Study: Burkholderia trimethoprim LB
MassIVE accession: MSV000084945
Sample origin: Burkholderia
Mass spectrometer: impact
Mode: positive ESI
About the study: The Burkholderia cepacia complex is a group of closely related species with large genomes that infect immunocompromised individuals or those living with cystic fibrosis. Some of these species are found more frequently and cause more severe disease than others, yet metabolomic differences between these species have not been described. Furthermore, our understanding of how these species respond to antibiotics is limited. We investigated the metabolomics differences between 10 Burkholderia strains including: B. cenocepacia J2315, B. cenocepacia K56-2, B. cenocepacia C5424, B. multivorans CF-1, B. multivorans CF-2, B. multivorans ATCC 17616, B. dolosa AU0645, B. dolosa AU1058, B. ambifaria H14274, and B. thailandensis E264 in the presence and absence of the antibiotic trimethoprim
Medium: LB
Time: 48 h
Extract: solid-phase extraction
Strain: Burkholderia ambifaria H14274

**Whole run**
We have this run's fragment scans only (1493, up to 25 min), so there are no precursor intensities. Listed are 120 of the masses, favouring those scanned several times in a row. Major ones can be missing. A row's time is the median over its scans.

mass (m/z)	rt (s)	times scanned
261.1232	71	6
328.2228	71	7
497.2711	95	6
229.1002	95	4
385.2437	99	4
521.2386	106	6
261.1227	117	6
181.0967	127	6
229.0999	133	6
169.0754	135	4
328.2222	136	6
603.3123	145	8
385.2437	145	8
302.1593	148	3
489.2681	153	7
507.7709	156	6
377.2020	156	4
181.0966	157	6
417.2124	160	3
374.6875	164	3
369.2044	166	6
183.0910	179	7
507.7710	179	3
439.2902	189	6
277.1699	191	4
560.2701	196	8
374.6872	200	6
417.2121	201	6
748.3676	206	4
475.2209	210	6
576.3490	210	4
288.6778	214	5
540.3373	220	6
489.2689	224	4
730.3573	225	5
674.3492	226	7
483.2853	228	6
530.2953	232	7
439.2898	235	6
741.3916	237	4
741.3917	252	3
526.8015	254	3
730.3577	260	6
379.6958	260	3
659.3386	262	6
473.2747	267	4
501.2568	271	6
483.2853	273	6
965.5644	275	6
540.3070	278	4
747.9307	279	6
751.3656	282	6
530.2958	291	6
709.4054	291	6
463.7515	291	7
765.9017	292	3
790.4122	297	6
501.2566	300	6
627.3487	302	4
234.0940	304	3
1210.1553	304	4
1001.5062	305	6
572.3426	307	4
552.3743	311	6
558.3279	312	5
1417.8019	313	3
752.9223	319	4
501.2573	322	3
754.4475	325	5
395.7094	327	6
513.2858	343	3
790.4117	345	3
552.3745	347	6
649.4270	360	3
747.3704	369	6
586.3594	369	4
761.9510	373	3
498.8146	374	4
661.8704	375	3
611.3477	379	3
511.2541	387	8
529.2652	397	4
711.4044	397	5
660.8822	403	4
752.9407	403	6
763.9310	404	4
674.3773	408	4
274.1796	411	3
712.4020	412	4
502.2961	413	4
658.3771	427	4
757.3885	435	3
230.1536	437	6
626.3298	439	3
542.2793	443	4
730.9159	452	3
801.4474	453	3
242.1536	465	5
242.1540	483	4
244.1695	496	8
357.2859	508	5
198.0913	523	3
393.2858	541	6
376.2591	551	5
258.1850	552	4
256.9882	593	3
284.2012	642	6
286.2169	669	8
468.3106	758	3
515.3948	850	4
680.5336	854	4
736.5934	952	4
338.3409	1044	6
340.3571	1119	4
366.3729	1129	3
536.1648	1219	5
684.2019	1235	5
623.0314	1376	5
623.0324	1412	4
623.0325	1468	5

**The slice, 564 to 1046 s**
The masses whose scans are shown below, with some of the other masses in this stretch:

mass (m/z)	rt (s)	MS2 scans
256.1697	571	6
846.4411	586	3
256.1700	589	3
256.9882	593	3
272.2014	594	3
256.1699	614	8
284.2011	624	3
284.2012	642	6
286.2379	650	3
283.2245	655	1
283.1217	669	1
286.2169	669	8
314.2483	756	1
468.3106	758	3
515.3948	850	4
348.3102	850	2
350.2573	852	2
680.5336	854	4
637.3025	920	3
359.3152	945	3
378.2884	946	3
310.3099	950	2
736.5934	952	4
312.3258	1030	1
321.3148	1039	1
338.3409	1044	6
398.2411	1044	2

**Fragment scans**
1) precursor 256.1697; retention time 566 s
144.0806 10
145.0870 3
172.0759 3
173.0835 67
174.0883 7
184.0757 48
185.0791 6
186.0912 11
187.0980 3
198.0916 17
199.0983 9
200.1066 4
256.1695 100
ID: [M+H]+ of 2-(2-Heptenyl)-3-methyl-4-quinolinol (C17H21NO); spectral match. Cc1c(CC=CCCCC)[nH]c2ccccc2c1=O Stereochemistry is not determined. Class: Quinolines and derivatives.
Assigned peaks:
- 144.0806: C10H10N+
- 172.0759: C11H10NO+ from *Cc1[nH]c2ccccc2c(=O)c1C
- 173.0835: C11H11NO+•
- 184.0757: C12H10NO+
- 186.0912: C12H12NO+
- 198.0916: C13H12NO+ from *C=CCc1[nH]c2ccccc2c(=O)c1C
- 199.0983: C13H13NO+•
- 200.1066: C13H14NO+ from *C=CCc1[nH]c2ccccc2c(=O)c1C
- 256.1695: precursor

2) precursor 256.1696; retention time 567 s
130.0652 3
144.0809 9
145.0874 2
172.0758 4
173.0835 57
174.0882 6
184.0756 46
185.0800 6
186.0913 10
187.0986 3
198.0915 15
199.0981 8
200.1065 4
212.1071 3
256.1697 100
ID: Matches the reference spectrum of 2-(2-Heptenyl)-3-methyl-4-quinolinol. Formula C17H21NO, ion [M+H]+, structure CCCCC=CCc1[nH]c2ccccc2c(=O)c1C. Class: Organoheterocyclic compounds / Quinolines and derivatives.
Assigned peaks:
- 130.0652: C9H8N+
- 144.0809: C10H10N+
- 172.0758: C11H10NO+ from *Cc1[nH]c2ccccc2c(=O)c1C
- 173.0835: C11H11NO+•
- 184.0756: C12H10NO+
- 186.0913: C12H12NO+
- 198.0915: C13H12NO+ from *C=CCc1[nH]c2ccccc2c(=O)c1C
- 199.0981: C13H13NO+•
- 200.1065: C13H14NO+ from *C=CCc1[nH]c2ccccc2c(=O)c1C
- 212.1071: C14H14NO+
- 256.1697: precursor

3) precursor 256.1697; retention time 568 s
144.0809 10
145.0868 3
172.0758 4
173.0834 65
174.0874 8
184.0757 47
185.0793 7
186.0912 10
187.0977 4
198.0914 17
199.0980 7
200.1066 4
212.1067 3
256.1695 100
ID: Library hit: 2-(2-Heptenyl)-3-methyl-4-quinolinol; C17H21NO; [M+H]+; CCCCC=CCc1[nH]c2ccccc2c(=O)c1C. Compound class: Organoheterocyclic compounds / Quinolines and derivatives.
Assigned peaks:
- 144.0809: C10H10N+
- 172.0758: C11H10NO+ from *Cc1[nH]c2ccccc2c(=O)c1C
- 173.0834: C11H11NO+•
- 184.0757: C12H10NO+
- 186.0912: C12H12NO+
- 198.0914: C13H12NO+ from *C=CCc1[nH]c2ccccc2c(=O)c1C
- 199.0980: C13H13NO+•
- 200.1066: C13H14NO+ from *C=CCc1[nH]c2ccccc2c(=O)c1C
- 212.1067: C14H14NO+
- 256.1695: precursor

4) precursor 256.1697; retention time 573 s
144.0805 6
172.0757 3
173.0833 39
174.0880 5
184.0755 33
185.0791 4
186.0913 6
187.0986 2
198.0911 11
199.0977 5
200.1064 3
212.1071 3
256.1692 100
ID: [M+H]+, C17H21NO, CCCCC=CCc1[nH]c2ccccc2c(=O)c1C, 2-(2-Heptenyl)-3-methyl-4-quinolinol [level 2]. Class: Organoheterocyclic compounds / Quinolines and derivatives.
Assigned peaks:
- 144.0805: C10H10N+
- 172.0757: C11H10NO+ from *Cc1[nH]c2ccccc2c(=O)c1C
- 173.0833: C11H11NO+•
- 184.0755: C12H10NO+
- 186.0913: C12H12NO+
- 198.0911: C13H12NO+ from *C=CCc1[nH]c2ccccc2c(=O)c1C
- 199.0977: C13H13NO+•
- 200.1064: C13H14NO+ from *C=CCc1[nH]c2ccccc2c(=O)c1C
- 212.1071: C14H14NO+
- 256.1692: precursor

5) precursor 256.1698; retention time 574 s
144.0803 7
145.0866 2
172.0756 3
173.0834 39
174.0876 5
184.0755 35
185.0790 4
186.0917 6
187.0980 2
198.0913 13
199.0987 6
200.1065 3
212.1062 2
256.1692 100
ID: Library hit: 2-(2-Heptenyl)-3-methyl-4-quinolinol; C17H21NO; [M+H]+; CCCCC=CCc1[nH]c2ccccc2c(=O)c1C. Compound class: Quinolines and derivatives.
Assigned peaks:
- 144.0803: C10H10N+
- 172.0756: C11H10NO+ from *Cc1[nH]c2ccccc2c(=O)c1C
- 173.0834: C11H11NO+•
- 184.0755: C12H10NO+
- 186.0917: C12H12NO+
- 198.0913: C13H12NO+ from *C=CCc1[nH]c2ccccc2c(=O)c1C
- 199.0987: C13H13NO+•
- 200.1065: C13H14NO+ from *C=CCc1[nH]c2ccccc2c(=O)c1C
- 212.1062: C14H14NO+
- 256.1692: precursor

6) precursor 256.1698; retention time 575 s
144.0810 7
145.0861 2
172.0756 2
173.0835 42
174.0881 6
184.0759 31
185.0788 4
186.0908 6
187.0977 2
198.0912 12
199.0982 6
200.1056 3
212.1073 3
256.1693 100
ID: [M+H]+ of 2-(2-Heptenyl)-3-methyl-4-quinolinol (C17H21NO); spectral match. CCCCC=CCc1[nH]c2ccccc2c(=O)c1C. (Quinolines and derivatives).
Assigned peaks:
- 144.0810: C10H10N+
- 172.0756: C11H10NO+ from *Cc1[nH]c2ccccc2c(=O)c1C
- 173.0835: C11H11NO+•
- 184.0759: C12H10NO+
- 186.0908: C12H12NO+
- 198.0912: C13H12NO+ from *C=CCc1[nH]c2ccccc2c(=O)c1C
- 199.0982: C13H13NO+•
- 200.1056: C13H14NO+ from *C=CCc1[nH]c2ccccc2c(=O)c1C
- 212.1073: C14H14NO+
- 256.1693: precursor

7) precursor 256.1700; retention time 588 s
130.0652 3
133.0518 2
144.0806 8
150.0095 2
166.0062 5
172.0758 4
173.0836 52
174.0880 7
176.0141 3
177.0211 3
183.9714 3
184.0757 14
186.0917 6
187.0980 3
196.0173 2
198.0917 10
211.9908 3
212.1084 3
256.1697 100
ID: Ion formula C17H22NO+; adduct and structure open. Confidence 1.00. Likely class: Quinolines and derivatives.
Assigned peaks:
- 130.0652: C9H8N+
- 144.0806: C10H10N+
- 172.0758: C11H10NO+
- 173.0836: C11H11NO+•
- 184.0757: C12H10NO+
- 186.0917: C12H12NO+
- 198.0917: C13H12NO+
- 212.1084: C14H14NO+
- 256.1697: precursor

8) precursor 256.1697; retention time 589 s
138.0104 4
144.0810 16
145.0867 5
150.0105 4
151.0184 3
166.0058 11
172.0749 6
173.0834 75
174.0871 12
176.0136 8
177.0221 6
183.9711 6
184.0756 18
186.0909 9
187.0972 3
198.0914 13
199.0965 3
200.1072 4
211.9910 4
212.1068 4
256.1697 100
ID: Ion formula C17H22NO+; adduct and structure open. Confidence 1.00. Likely class: Quinolines and derivatives.
Assigned peaks:
- 144.0810: C10H10N+
- 172.0749: C11H10NO+
- 173.0834: C11H11NO+•
- 184.0756: C12H10NO+
- 186.0909: C12H12NO+
- 198.0914: C13H12NO+
- 200.1072: C13H14NO+
- 212.1068: C14H14NO+
- 256.1697: precursor

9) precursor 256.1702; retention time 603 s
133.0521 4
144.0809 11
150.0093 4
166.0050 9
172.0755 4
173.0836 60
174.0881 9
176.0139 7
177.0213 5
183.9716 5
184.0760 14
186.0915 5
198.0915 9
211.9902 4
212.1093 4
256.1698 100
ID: Ion formula C17H22NO+; adduct and structure open. Confidence 1.00. Likely class: Quinolines and derivatives.
Assigned peaks:
- 144.0809: C10H10N+
- 172.0755: C11H10NO+
- 173.0836: C11H11NO+•
- 184.0760: C12H10NO+
- 186.0915: C12H12NO+
- 198.0915: C13H12NO+
- 256.1698: precursor

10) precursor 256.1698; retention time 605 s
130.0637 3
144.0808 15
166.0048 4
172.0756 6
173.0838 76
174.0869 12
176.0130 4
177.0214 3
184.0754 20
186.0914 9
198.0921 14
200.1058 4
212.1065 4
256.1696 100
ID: Ion formula C17H22NO+; adduct and structure open. Confidence 1.00. Likely class: Quinolines and derivatives.
Assigned peaks:
- 144.0808: C10H10N+
- 172.0756: C11H10NO+
- 173.0838: C11H11NO+•
- 184.0754: C12H10NO+
- 186.0914: C12H12NO+
- 198.0921: C13H12NO+
- 200.1058: C13H14NO+
- 212.1065: C14H14NO+
- 256.1696: precursor

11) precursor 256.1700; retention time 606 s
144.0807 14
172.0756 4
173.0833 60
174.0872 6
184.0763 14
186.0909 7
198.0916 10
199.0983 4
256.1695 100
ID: [M+H]+, C17H21NO, CCCCC=CCc1[nH]c2ccccc2c(=O)c1C, 2-(2-Heptenyl)-3-methyl-4-quinolinol [level 2]. Compound class: Quinolines and derivatives.
Assigned peaks:
- 144.0807: C10H10N+
- 172.0756: C11H10NO+ from *Cc1[nH]c2ccccc2c(=O)c1C
- 173.0833: C11H11NO+•
- 184.0763: C12H10NO+
- 186.0909: C12H12NO+
- 198.0916: C13H12NO+ from *C=CCc1[nH]c2ccccc2c(=O)c1C
- 256.1695: precursor

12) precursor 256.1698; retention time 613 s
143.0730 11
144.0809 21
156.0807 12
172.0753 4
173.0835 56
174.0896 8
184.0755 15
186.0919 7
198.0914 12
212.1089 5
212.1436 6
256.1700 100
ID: Tentative: 2-(2-Heptenyl)-3-methyl-4-quinolinol (C17H21NO, [M+H]+), CCCCC=CCc1[nH]c2ccccc2c(=O)c1C, or a close isomer. Compound class: Quinolines and derivatives.
Assigned peaks:
- 144.0809: C10H10N+
- 172.0753: C11H10NO+
- 173.0835: C11H11NO+•
- 184.0755: C12H10NO+
- 186.0919: C12H12NO+
- 198.0914: C13H12NO+
- 256.1700: precursor

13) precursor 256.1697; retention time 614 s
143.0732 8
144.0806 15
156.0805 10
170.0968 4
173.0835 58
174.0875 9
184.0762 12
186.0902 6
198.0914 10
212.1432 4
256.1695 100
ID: Tentative: 2-(2-Heptenyl)-3-methyl-4-quinolinol (C17H21NO, [M+H]+), CCCCC=CCc1[nH]c2ccccc2c(=O)c1C, or a close isomer. Belongs to Organoheterocyclic compounds > Quinolines and derivatives.
Assigned peaks:
- 144.0806: C10H10N+
- 173.0835: C11H11NO+•
- 184.0762: C12H10NO+
- 186.0902: C12H12NO+
- 198.0914: C13H12NO+
- 256.1695: precursor

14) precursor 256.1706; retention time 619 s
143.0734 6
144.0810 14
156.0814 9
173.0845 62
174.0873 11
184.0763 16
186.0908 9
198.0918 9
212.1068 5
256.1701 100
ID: Level 3: C17H21NO | [M+H]+ | 2-(2-Heptenyl)-3-methyl-4-quinolinol or isomer | CCCCC=CCc1[nH]c2ccccc2c(=O)c1C. Belongs to Organoheterocyclic compounds > Quinolines and derivatives.
Assigned peaks:
- 144.0810: C10H10N+
- 173.0845: C11H11NO+•
- 184.0763: C12H10NO+
- 186.0908: C12H12NO+
- 198.0918: C13H12NO+
- 212.1068: C14H14NO+
- 256.1701: precursor

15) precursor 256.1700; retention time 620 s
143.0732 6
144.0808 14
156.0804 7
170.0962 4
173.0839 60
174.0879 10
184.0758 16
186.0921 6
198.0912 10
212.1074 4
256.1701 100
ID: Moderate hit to 2-(2-Heptenyl)-3-methyl-4-quinolinol, CCCCC=CCc1[nH]c2ccccc2c(=O)c1C; C17H21NO as [M+H]+. The formula is firmer than the structure. (Organoheterocyclic compounds / Quinolines and derivatives).
Assigned peaks:
- 144.0808: C10H10N+
- 173.0839: C11H11NO+•
- 184.0758: C12H10NO+
- 186.0921: C12H12NO+
- 198.0912: C13H12NO+
- 212.1074: C14H14NO+
- 256.1701: precursor

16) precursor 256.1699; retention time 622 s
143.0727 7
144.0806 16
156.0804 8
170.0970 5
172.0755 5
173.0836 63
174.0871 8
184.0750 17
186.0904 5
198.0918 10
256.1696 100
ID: C17H21NO, [M+H]+: 2-(2-Heptenyl)-3-methyl-4-quinolinol or an isomer (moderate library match). CCCCC=CCc1[nH]c2ccccc2c(=O)c1C. Class: Organoheterocyclic compounds / Quinolines and derivatives.
Assigned peaks:
- 144.0806: C10H10N+
- 172.0755: C11H10NO+
- 173.0836: C11H11NO+•
- 184.0750: C12H10NO+
- 186.0904: C12H12NO+
- 198.0918: C13H12NO+
- 256.1696: precursor

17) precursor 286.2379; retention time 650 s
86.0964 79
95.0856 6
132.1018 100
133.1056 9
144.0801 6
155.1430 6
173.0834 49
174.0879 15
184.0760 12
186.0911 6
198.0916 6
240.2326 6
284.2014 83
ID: Likely formula C16H31NO3 ([M+H]+, ion C16H32NO3+). Confidence 0.99. Likely class: Carboxylic acids and derivatives.
Assigned peaks:
- 86.0964: C5H12N+
- 95.0856: C7H11+
- 132.1018: C6H14NO2+
- 155.1430: C10H19O+
- 240.2326: C15H30NO+
Ranked candidates for C16H31NO3 [M+H]+:
- Leu-C10:0, CCCCCCCCCC(=O)NC(CC(C)C)C(=O)O: 25%
- 2-(decanoylamino)hexanoic acid, CCCCCCCCCC(=O)NC(CCCC)C(=O)O: 4%
- other: 71%

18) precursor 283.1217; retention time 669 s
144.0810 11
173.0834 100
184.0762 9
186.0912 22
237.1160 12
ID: Mass differences fit CH2O2 to 237.1160. Ranked ion formulas (unconfirmed): C12H19N4O2S+, score 0.63; C14H20ClN2O2+, score 0.15. Top candidate: [M+H]+ of C12H18N4O2S. Under C12H19N4O2S+: fragment formulas: 237.1160 C11H17N4S+, 144.0810 C10H10N+.

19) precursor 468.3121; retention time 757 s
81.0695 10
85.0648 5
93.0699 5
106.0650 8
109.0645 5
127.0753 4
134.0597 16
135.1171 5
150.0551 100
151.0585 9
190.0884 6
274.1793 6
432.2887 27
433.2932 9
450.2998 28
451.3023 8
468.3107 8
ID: Likely formula C29H41NO4 ([M+H]+, ion C29H42NO4+). Confidence 0.91. Likely class: Prenol lipids.
Assigned peaks:
- 81.0695: C6H9+
- 85.0648: C5H9O+
- 93.0699: C7H9+
- 106.0650: C7H8N+
- 109.0645: C7H9O+
- 127.0753: C7H11O2+
- 134.0597: C8H8NO+
- 135.1171: C10H15+
- 150.0551: C8H8NO2+
- 274.1793: C17H24NO2+
- 432.2887: C29H38NO2+
- 450.2998: C29H40NO3+
- 468.3107: precursor
Ranked candidates for C29H41NO4 [M+H]+:
- Xanthomonic acid, CC(=CCCC(C)=CCc1cc(C(=O)O)ccc1N)CCC=C(C)CCC=C(C)CCC(=O)O: 48%
- other: 52%

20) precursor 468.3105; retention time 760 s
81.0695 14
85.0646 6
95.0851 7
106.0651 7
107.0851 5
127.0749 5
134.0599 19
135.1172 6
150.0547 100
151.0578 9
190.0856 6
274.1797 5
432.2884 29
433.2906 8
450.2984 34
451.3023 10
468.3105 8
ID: Ion formula C29H42NO4+; adduct and structure open. Confidence 0.99. Likely class: Prenol lipids.
Assigned peaks:
- 81.0695: C6H9+
- 85.0646: C5H9O+
- 95.0851: C7H11+
- 106.0651: C7H8N+
- 107.0851: C8H11+
- 127.0749: C7H11O2+
- 134.0599: C8H8NO+
- 135.1172: C10H15+
- 150.0547: C8H8NO2+
- 190.0856: C11H12NO2+
- 274.1797: C17H24NO2+
- 432.2884: C29H38NO2+
- 450.2984: C29H40NO3+
- 468.3105: precursor

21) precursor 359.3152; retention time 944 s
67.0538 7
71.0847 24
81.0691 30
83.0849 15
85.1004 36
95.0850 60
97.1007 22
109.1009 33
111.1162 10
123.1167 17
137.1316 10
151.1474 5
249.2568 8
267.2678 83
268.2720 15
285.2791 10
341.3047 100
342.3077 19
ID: Tentative: MG 18:0 (C21H42O4, [M+H]+). Compound class: monoacylglycerol.
Assigned peaks:
- 67.0538: C5H7+
- 71.0847: C5H11+
- 81.0691: C6H9+
- 83.0849: C6H11+
- 85.1004: C6H13+
- 95.0850: C7H11+
- 97.1007: C7H13+
- 109.1009: C8H13+
- 111.1162: C8H15+
- 123.1167: C9H15+
- 137.1316: C10H17+
- 151.1474: C11H19+
- 249.2568: C18H33+
- 267.2678: C18H35O+
- 285.2791: C18H37O2+
- 341.3047: C21H41O3+

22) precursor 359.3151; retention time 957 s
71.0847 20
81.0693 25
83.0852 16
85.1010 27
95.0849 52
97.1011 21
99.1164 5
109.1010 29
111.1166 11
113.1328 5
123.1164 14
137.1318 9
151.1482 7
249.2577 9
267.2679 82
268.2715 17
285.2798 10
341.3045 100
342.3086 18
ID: Level 3: C21H42O4 | [M+H]+ | MG 18:0 or isomer. (monoacylglycerol).
Assigned peaks:
- 71.0847: C5H11+
- 81.0693: C6H9+
- 83.0852: C6H11+
- 85.1010: C6H13+
- 95.0849: C7H11+
- 97.1011: C7H13+
- 99.1164: C7H15+
- 109.1010: C8H13+
- 111.1166: C8H15+
- 123.1164: C9H15+
- 137.1318: C10H17+
- 151.1482: C11H19+
- 249.2577: C18H33+
- 267.2679: C18H35O+
- 285.2798: C18H37O2+
- 341.3045: C21H41O3+

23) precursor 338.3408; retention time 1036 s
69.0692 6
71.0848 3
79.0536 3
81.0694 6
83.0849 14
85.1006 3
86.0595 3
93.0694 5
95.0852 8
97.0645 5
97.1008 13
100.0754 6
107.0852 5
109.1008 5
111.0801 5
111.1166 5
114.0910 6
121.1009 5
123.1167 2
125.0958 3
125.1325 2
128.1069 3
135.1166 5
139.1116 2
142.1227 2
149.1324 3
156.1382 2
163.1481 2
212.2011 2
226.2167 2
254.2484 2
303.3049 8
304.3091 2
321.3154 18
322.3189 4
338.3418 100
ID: Likely formula C22H43NO ([M+H]+, ion C22H44NO+). Confidence 0.97. Likely class: Fatty Acyls.
Assigned peaks:
- 69.0692: C5H9+
- 71.0848: C5H11+
- 79.0536: C6H7+
- 81.0694: C6H9+
- 83.0849: C6H11+
- 85.1006: C6H13+
- 86.0595: C4H8NO+
- 93.0694: C7H9+
- 95.0852: C7H11+
- 97.0645: C6H9O+
- 97.1008: C7H13+
- 100.0754: C5H10NO+
- 107.0852: C8H11+
- 109.1008: C8H13+
- 111.0801: C7H11O+
- 111.1166: C8H15+
- 114.0910: C6H12NO+
- 121.1009: C9H13+
- 123.1167: C9H15+
- 125.0958: C8H13O+
- 125.1325: C9H17+
- 128.1069: C7H14NO+
- 135.1166: C10H15+
- 139.1116: C9H15O+
- 142.1227: C8H16NO+
- 149.1324: C11H17+
- 156.1382: C9H18NO+
- 163.1481: C12H19+
- 212.2011: C13H26NO+
- 226.2167: C14H28NO+
- 254.2484: C16H32NO+
- 303.3049: C22H39+
- 321.3154: C22H41O+
- 338.3418: precursor

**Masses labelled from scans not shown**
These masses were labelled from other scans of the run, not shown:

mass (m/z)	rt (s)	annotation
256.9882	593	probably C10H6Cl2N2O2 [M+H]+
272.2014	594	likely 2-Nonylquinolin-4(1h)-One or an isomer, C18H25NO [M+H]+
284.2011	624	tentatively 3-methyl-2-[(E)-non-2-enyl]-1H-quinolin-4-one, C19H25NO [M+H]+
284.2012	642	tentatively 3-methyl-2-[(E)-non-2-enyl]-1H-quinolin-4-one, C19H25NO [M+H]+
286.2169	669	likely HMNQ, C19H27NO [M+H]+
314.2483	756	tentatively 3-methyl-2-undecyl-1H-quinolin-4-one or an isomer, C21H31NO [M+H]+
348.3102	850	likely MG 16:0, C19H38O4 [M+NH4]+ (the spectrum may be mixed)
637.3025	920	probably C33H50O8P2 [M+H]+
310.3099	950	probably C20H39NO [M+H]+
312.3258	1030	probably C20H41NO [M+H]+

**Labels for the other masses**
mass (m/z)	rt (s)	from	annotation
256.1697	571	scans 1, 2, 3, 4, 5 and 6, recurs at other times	putatively 2-(2-Heptenyl)-3-methyl-4-quinolinol, C17H21NO [M+H]+ (perhaps background, or a peak's tail)
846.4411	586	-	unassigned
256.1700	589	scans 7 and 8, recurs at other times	C17H22NO+ (perhaps background, or a peak's tail)
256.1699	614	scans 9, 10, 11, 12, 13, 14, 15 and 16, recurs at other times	putatively 2-(2-Heptenyl)-3-methyl-4-quinolinol, C17H21NO [M+H]+ (perhaps background, or a peak's tail)
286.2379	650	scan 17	probably C16H31NO3 [M+H]+
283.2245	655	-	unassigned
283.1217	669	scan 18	unassigned
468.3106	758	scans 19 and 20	probably C29H41NO4 [M+H]+
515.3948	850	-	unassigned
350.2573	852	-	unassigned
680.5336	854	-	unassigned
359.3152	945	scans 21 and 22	tentatively MG 18:0 or an isomer, C21H42O4 [M+H]+
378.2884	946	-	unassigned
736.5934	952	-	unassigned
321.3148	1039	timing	probably [M+H-NH3]+ of the molecule that gives 338.3409 (C22H43NO)
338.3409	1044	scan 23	probably C22H43NO [M+H]+
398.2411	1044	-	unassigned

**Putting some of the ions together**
- At 1044 s, 2 masses probably come from one molecule, C22H43NO: 338.3409 [M+H]+ and 321.3148 [M+H-NH3]+.